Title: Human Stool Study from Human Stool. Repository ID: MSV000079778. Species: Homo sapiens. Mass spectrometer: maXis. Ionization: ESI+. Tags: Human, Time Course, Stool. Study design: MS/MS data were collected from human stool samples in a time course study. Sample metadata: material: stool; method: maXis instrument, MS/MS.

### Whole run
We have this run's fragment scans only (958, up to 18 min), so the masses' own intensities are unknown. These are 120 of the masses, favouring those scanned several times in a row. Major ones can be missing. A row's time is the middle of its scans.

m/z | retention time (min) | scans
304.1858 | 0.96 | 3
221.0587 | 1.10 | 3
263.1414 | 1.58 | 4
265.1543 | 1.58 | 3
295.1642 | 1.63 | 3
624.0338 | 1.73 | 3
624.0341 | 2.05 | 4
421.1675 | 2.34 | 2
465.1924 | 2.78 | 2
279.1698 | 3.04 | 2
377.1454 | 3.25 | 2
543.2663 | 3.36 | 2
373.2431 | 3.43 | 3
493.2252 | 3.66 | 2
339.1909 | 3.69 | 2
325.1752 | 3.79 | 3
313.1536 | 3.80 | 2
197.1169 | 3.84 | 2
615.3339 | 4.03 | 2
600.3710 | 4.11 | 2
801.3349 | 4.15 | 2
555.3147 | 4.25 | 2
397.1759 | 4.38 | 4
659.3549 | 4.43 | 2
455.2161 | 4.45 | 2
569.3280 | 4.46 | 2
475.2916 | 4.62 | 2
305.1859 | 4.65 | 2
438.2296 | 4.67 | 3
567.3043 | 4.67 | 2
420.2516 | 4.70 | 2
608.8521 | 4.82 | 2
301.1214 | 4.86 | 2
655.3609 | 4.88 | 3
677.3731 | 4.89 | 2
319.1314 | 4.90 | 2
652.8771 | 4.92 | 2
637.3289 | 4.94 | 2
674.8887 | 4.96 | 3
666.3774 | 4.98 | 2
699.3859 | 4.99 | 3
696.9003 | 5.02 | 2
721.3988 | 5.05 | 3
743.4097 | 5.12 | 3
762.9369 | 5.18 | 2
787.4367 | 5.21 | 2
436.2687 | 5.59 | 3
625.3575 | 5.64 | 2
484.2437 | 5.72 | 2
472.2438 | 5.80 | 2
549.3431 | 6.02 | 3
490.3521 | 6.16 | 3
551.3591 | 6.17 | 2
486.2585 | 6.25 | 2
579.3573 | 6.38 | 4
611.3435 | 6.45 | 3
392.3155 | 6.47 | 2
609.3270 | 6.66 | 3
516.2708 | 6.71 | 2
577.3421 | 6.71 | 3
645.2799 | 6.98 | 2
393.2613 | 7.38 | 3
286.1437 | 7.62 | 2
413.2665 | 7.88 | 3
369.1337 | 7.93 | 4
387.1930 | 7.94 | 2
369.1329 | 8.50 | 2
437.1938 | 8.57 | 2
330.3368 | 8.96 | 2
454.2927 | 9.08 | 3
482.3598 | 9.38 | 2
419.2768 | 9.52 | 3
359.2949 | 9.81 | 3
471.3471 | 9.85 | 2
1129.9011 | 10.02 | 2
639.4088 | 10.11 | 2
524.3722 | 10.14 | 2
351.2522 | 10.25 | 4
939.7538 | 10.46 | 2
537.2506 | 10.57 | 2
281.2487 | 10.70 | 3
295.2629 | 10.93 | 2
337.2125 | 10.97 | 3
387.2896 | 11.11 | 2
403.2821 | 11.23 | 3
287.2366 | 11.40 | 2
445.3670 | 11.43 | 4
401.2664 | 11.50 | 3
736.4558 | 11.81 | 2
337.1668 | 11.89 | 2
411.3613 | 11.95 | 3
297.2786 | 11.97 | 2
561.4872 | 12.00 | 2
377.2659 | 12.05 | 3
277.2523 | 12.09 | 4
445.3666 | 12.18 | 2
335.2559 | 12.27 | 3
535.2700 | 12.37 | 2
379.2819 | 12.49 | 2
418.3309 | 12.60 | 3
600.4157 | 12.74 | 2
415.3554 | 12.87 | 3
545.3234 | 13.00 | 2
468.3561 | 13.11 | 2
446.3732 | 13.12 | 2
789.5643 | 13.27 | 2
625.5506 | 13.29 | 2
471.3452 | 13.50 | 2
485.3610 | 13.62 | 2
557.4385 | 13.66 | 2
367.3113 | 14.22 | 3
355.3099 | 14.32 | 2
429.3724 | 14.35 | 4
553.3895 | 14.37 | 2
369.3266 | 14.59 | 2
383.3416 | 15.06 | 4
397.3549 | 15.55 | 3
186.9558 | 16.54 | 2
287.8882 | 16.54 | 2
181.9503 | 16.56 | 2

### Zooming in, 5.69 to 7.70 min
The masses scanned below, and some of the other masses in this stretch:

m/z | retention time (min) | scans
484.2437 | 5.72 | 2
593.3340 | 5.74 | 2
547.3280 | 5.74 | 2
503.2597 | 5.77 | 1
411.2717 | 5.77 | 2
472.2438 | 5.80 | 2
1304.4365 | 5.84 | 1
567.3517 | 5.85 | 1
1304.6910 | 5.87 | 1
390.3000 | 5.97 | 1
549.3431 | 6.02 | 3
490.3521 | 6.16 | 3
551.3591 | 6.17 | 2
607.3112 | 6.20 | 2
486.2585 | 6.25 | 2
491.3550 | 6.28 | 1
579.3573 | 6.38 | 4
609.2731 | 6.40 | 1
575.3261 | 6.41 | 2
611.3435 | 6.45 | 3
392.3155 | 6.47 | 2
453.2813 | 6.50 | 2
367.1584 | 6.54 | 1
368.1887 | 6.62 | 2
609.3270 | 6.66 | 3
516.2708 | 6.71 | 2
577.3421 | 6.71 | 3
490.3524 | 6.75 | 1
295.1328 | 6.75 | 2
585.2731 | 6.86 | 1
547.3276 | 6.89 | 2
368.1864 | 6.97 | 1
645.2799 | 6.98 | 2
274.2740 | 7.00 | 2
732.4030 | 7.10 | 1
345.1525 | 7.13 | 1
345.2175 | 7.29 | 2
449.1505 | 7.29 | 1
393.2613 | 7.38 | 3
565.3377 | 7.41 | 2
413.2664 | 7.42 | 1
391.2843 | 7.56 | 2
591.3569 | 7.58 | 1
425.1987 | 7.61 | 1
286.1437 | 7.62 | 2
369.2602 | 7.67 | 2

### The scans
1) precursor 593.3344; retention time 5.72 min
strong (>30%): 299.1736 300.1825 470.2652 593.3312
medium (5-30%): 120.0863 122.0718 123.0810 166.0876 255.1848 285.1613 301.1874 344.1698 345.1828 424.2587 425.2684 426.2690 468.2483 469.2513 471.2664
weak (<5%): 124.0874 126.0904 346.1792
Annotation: Ion C33H45N4O6+, likely [M+H]+ of C33H44N4O6; structure open. Likely class: Tetrapyrroles and derivatives.
Peaks: m/z 122.0718 C6H8N3+ | m/z 123.0810 C8H11O+ | m/z 124.0874 C6H10N3+ | m/z 255.1848 C17H23N2+ | m/z 285.1613 C17H21N2O2+ | m/z 299.1736 C15H25NO5+• | m/z 300.1825 C15H26NO5+ | m/z 345.1828 C19H25N2O4+ | m/z 424.2587 C25H34N3O3+ (C8H11NO3 lost) | m/z 425.2684 C27H37O4+ (C6H8N4O2 lost) | m/z 468.2483 C26H34N3O5+ (C7H11NO lost) | m/z 470.2652 C26H36N3O5+ (C7H9NO lost) | m/z 593.3312 precursor
Structure candidates for C33H44N4O6 [M+H]+, most likely first: Urobilinogen, CCC1=C(C)C(Cc2[nH]c(Cc3[nH]c(CC4NC(=O)C(C)=C4CC)c(C)c3CCC(=O)O)c(CCC(=O)O)c2C)NC1=O (0.49) | CCC=C(C)C(Cc1[nH]c(C=C2N=C(CC3NC(=O)C(C)=C3CC)C(C)=C2CCC(=O)O)c(CCC(=O)O)c1C)NC=O (0.04) | not listed (0.47)

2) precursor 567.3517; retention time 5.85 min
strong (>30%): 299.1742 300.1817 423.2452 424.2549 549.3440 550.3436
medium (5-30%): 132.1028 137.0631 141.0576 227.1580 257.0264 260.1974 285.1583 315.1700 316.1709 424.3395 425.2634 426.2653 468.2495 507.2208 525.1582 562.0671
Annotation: Neutral losses: H2O to 549.3440. Small ions: 132.1028 C6H14NO2+.

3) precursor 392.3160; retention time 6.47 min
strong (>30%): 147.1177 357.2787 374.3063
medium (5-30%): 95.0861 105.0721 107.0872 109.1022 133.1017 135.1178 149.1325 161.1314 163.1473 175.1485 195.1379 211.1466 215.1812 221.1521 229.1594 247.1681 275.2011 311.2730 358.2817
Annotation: Composition C24H42NO3+; not identified further. Likely class: Steroids and steroid derivatives.
Peaks: m/z 95.0861 C7H11+ | m/z 109.1022 C8H13+ | m/z 133.1017 C10H13+ | m/z 135.1178 C10H15+ | m/z 147.1177 C11H15+ | m/z 149.1325 C11H17+ | m/z 175.1485 C13H19+ | m/z 195.1379 C12H19O2+ (C12H23NO lost) | m/z 275.2011 C18H27O2+ (C6H15NO lost) | m/z 311.2730 C23H35+ | m/z 357.2787 C24H37O2+ (H2O + NH3 lost) | m/z 374.3063 C24H40NO2+ (H2O lost)

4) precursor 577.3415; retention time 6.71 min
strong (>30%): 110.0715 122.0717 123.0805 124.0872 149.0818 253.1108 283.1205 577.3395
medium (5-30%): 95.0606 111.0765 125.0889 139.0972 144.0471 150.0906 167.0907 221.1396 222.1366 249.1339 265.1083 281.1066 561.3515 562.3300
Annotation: Small ions: 124.0872 C6H10N3+, 110.0715 C5H8N3+, 95.0606 C5H7N2+. Often a marker: 110.0715 (histidine immonium); isomers are possible.

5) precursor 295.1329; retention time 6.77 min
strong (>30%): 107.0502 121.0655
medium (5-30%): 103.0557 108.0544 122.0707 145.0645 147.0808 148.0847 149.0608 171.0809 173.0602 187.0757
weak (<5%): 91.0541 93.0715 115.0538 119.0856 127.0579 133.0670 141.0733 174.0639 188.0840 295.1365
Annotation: Tentative composition C19H19O3+. This scan alone may not settle the call.
Peaks: m/z 107.0502 C7H7O+ (C12H12O2 lost) | m/z 121.0655 C8H9O+ (C11H10O2 lost) | m/z 145.0645 C10H9O+ (C9H10O2 lost) | m/z 147.0808 C10H11O+ (C9H8O2 lost) | m/z 149.0608 C9H9O2+ (C10H10O lost) | m/z 171.0809 C12H11O+ (C7H8O2 lost) | m/z 173.0602 C11H9O2+ (C8H10O lost) | m/z 187.0757 C12H11O2+ (C7H8O lost) | m/z 295.1365 precursor

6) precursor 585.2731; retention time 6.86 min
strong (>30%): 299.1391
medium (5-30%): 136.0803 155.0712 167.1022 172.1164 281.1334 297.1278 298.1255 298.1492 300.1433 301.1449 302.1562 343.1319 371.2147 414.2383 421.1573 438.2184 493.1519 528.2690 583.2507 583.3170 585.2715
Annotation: Small ions: 155.0712 C8H11O3+.

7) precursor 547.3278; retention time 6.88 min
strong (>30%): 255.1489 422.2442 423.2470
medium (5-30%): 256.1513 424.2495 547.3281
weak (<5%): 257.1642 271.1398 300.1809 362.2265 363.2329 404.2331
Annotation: Ion C32H43N4O4+, likely [M+H]+ of C32H42N4O4; structure open. Likely class: Tetrapyrroles and derivatives.
Peaks: m/z 255.1489 C16H19N2O+ | m/z 271.1398 C11H19N4O4+ | m/z 422.2442 C25H32N3O3+ (C7H11NO lost) | m/z 547.3281 precursor

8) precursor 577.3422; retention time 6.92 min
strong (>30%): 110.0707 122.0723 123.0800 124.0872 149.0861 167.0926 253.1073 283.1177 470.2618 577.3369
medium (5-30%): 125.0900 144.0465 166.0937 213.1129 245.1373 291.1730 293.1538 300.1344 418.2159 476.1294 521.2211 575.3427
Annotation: Small ions: 124.0872 C6H10N3+, 110.0707 C5H8N3+. Often a marker: 110.0707 (histidine immonium); isomers are possible.

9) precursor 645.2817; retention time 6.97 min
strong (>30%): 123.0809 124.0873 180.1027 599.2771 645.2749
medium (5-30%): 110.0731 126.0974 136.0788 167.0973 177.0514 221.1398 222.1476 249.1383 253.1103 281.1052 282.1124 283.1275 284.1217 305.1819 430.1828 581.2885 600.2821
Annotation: Neutral losses: CH2O2 to 599.2771. Small ions: 123.0809 C8H11O+.

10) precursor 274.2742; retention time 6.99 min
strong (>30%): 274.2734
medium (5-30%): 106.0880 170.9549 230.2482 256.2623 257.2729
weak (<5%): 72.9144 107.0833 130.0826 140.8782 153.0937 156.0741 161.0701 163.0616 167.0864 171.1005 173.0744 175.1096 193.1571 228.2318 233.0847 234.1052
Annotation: Tentative composition C16H36NO2+.

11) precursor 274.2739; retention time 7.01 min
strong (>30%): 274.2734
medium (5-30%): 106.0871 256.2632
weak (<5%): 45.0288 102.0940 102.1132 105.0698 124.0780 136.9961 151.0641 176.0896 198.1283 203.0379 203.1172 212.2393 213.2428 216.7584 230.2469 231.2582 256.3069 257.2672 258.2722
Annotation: Composition C16H36NO2+; not identified further.
Peaks: m/z 106.0871 C4H12NO2+ (C12H24 lost) | m/z 256.2632 C16H34NO+ (H2O lost) | m/z 274.2734 precursor
Structure candidates, most likely first: Palmitic acid, CCCCCCCCCCCCCCCC(=O)O as [M+NH4]+ (0.28) | Lauryldiethanolamine, CCCCCCCCCCCCN(CCO)CCO as [M+H]+ (0.07) | not listed (0.65)

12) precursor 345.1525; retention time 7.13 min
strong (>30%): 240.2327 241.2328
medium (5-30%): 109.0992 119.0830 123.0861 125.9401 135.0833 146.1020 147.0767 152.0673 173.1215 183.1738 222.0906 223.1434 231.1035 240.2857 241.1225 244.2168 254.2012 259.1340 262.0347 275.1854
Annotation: Small ions: 147.0767 C5H11N2O3+.

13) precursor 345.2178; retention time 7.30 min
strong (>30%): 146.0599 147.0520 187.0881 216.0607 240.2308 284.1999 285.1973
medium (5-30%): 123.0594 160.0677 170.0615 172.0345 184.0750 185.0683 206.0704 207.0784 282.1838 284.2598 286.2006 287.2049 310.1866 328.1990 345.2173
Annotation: Tentative composition C20H29N2O3+. This scan alone may not settle the call. Much of the strong signal is not assigned to this ion.

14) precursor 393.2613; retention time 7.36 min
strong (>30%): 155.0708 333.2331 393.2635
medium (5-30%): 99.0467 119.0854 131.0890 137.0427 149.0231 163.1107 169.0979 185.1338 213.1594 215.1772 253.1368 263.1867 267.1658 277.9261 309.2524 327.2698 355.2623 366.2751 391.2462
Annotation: Tentative composition C23H37O5+. This scan alone may not settle the call. Much of the strong signal is not assigned to this ion.

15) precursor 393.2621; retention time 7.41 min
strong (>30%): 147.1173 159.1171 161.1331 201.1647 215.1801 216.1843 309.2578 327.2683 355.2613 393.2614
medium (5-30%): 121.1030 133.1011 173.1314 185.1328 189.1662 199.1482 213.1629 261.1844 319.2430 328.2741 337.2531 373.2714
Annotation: Small ions: 161.1331 C12H17+, 159.1171 C12H15+, 147.1173 C11H15+, 133.1011 C10H13+. Candidate ion formulas, none certain: C23H37O5+ 0.14.

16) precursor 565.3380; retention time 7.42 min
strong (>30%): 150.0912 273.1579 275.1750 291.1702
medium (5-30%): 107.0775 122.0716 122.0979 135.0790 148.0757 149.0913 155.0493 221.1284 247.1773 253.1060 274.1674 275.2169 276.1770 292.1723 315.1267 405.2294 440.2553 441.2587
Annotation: Tentative composition C32H45N4O5+.
Peaks: m/z 122.0716 C6H8N3+ | m/z 135.0790 C7H9N3+• | m/z 148.0757 C9H10NO+ | m/z 150.0912 C9H12NO+ | m/z 155.0493 C11H7O+ | m/z 221.1284 C12H17N2O2+ | m/z 247.1773 C10H23N4O3+ | m/z 253.1060 C11H15N3O4+• | m/z 274.1674 C16H22N2O2+• | m/z 275.1750 C16H23N2O2+ | m/z 291.1702 C16H23N2O3+ | m/z 315.1267 C21H17NO2+• | m/z 405.2294 C24H29N4O2+ (C8H16O3 lost) | m/z 440.2553 C25H34N3O4+ (C7H11NO lost)

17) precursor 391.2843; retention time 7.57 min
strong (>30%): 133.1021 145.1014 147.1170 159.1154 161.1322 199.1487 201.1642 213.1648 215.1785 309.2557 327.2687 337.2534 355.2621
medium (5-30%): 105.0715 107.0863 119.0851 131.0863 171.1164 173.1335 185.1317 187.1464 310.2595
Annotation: Putatively 12-Ketolithocholic acid (C24H38O4, [M+H]+): CC(CCC(=O)O)C1CCC2C3CCC4CC(O)CCC4(C)C3CC(=O)C12C. Class: Lipids and lipid-like molecules > Steroids and steroid derivatives.
Peaks: m/z 107.0863 C8H11+ | m/z 119.0851 C9H11+ | m/z 131.0863 C10H11+ | m/z 133.1021 C10H13+ | m/z 145.1014 C11H13+ | m/z 147.1170 C11H15+ | m/z 161.1322 C12H17+ | m/z 171.1164 C13H15+ | m/z 173.1335 C13H17+ | m/z 199.1487 C15H19+ (C9H20O4 lost) | m/z 201.1642 C15H21+ (C9H18O4 lost) | m/z 213.1648 C16H21+ (C8H18O4 lost) | m/z 327.2687 C23H35O+ (CH2O2 + H2O lost) | m/z 337.2534 C24H33O+ (3 H2O lost) | m/z 355.2621 C24H35O2+ (2 H2O lost)

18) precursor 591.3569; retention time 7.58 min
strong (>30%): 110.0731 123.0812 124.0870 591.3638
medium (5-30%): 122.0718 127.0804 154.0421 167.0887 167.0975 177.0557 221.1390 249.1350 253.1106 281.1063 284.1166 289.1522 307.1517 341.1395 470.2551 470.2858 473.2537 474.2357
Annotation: Small ions: 124.0870 C6H10N3+, 123.0812 C8H11O+.

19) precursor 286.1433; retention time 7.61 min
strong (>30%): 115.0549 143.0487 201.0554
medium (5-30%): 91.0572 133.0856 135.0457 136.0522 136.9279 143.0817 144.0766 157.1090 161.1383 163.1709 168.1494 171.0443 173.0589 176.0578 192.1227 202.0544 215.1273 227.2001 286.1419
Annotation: Composition C17H20NO3+; not identified further. Likely class: Benzodioxoles.
Peaks: m/z 115.0549 C9H7+ (C8H13NO3 lost) | m/z 143.0487 C10H7O+ (C7H13NO2 lost) | m/z 171.0443 C11H7O2+ (C6H13NO lost) | m/z 201.0554 C12H9O3+ (C5H11N lost) | m/z 286.1419 precursor

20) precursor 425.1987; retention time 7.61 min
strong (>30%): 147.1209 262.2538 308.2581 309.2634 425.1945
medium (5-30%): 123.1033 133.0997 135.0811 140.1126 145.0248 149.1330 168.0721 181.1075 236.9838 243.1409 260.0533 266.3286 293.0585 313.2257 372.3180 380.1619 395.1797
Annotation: Small ions: 149.1330 C11H17+, 135.0811 C9H11O+.

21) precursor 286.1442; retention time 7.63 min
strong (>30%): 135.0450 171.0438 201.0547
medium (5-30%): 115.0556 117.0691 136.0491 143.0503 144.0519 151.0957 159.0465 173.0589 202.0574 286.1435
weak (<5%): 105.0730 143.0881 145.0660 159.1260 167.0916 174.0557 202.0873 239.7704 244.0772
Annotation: Composition C17H20NO3+; not identified further. This scan alone may not settle the call.
Peaks: m/z 117.0691 C9H9+ (C8H11NO3 lost) | m/z 135.0450 C8H7O2+ (C9H13NO lost) | m/z 143.0503 C10H7O+ (C7H13NO2 lost) | m/z 145.0660 C10H9O+ (C7H11NO2 lost) | m/z 171.0438 C11H7O2+ (C6H13NO lost) | m/z 201.0547 C12H9O3+ (C5H11N lost) | m/z 202.0873 C12H12NO2+ (C5H8O lost) | m/z 286.1435 precursor

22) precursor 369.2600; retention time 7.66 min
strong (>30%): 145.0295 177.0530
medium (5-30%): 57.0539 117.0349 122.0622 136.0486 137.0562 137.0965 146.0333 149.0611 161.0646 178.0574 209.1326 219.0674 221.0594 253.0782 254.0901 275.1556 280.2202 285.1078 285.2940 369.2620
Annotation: Small ions: 137.0965 C9H13O+.

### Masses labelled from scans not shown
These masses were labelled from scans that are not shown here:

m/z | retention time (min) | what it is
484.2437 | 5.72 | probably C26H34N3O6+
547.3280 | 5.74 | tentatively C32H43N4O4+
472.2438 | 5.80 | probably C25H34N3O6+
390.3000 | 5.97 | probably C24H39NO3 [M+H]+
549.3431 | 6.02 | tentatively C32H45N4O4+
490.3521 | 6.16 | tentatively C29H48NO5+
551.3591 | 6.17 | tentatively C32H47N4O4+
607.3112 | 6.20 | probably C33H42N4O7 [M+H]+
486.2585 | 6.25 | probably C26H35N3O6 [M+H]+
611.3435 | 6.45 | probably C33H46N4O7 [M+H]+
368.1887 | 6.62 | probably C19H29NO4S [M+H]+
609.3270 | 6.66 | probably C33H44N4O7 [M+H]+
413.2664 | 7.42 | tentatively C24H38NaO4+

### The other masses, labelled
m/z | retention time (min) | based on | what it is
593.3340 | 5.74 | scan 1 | probably C33H44N4O6 [M+H]+
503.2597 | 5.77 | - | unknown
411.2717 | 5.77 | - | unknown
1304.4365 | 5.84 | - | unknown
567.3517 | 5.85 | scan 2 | unknown
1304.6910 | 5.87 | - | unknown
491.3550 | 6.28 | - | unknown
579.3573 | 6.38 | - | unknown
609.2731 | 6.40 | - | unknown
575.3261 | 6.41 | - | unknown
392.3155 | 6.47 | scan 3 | C24H42NO3+
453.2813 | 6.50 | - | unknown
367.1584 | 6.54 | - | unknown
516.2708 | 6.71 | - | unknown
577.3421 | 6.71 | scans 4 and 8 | unknown
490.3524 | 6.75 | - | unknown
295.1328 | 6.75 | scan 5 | tentatively C19H19O3+
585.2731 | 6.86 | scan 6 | unknown
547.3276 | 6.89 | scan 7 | probably C32H42N4O4 [M+H]+
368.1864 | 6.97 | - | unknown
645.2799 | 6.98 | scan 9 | unknown
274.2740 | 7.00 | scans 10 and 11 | tentatively C16H36NO2+
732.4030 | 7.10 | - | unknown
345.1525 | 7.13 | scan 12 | unknown
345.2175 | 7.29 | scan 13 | tentatively C20H29N2O3+ (the spectrum may be mixed)
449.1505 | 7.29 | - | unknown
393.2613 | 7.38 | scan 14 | tentatively C23H37O5+ (the spectrum may be mixed)
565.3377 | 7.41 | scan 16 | tentatively C32H45N4O5+
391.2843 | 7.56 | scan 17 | putatively 12-Ketolithocholic acid, C24H38O4 [M+H]+
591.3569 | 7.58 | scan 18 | unknown
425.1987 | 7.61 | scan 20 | unknown
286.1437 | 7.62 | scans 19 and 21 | C17H20NO3+
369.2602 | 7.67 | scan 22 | unknown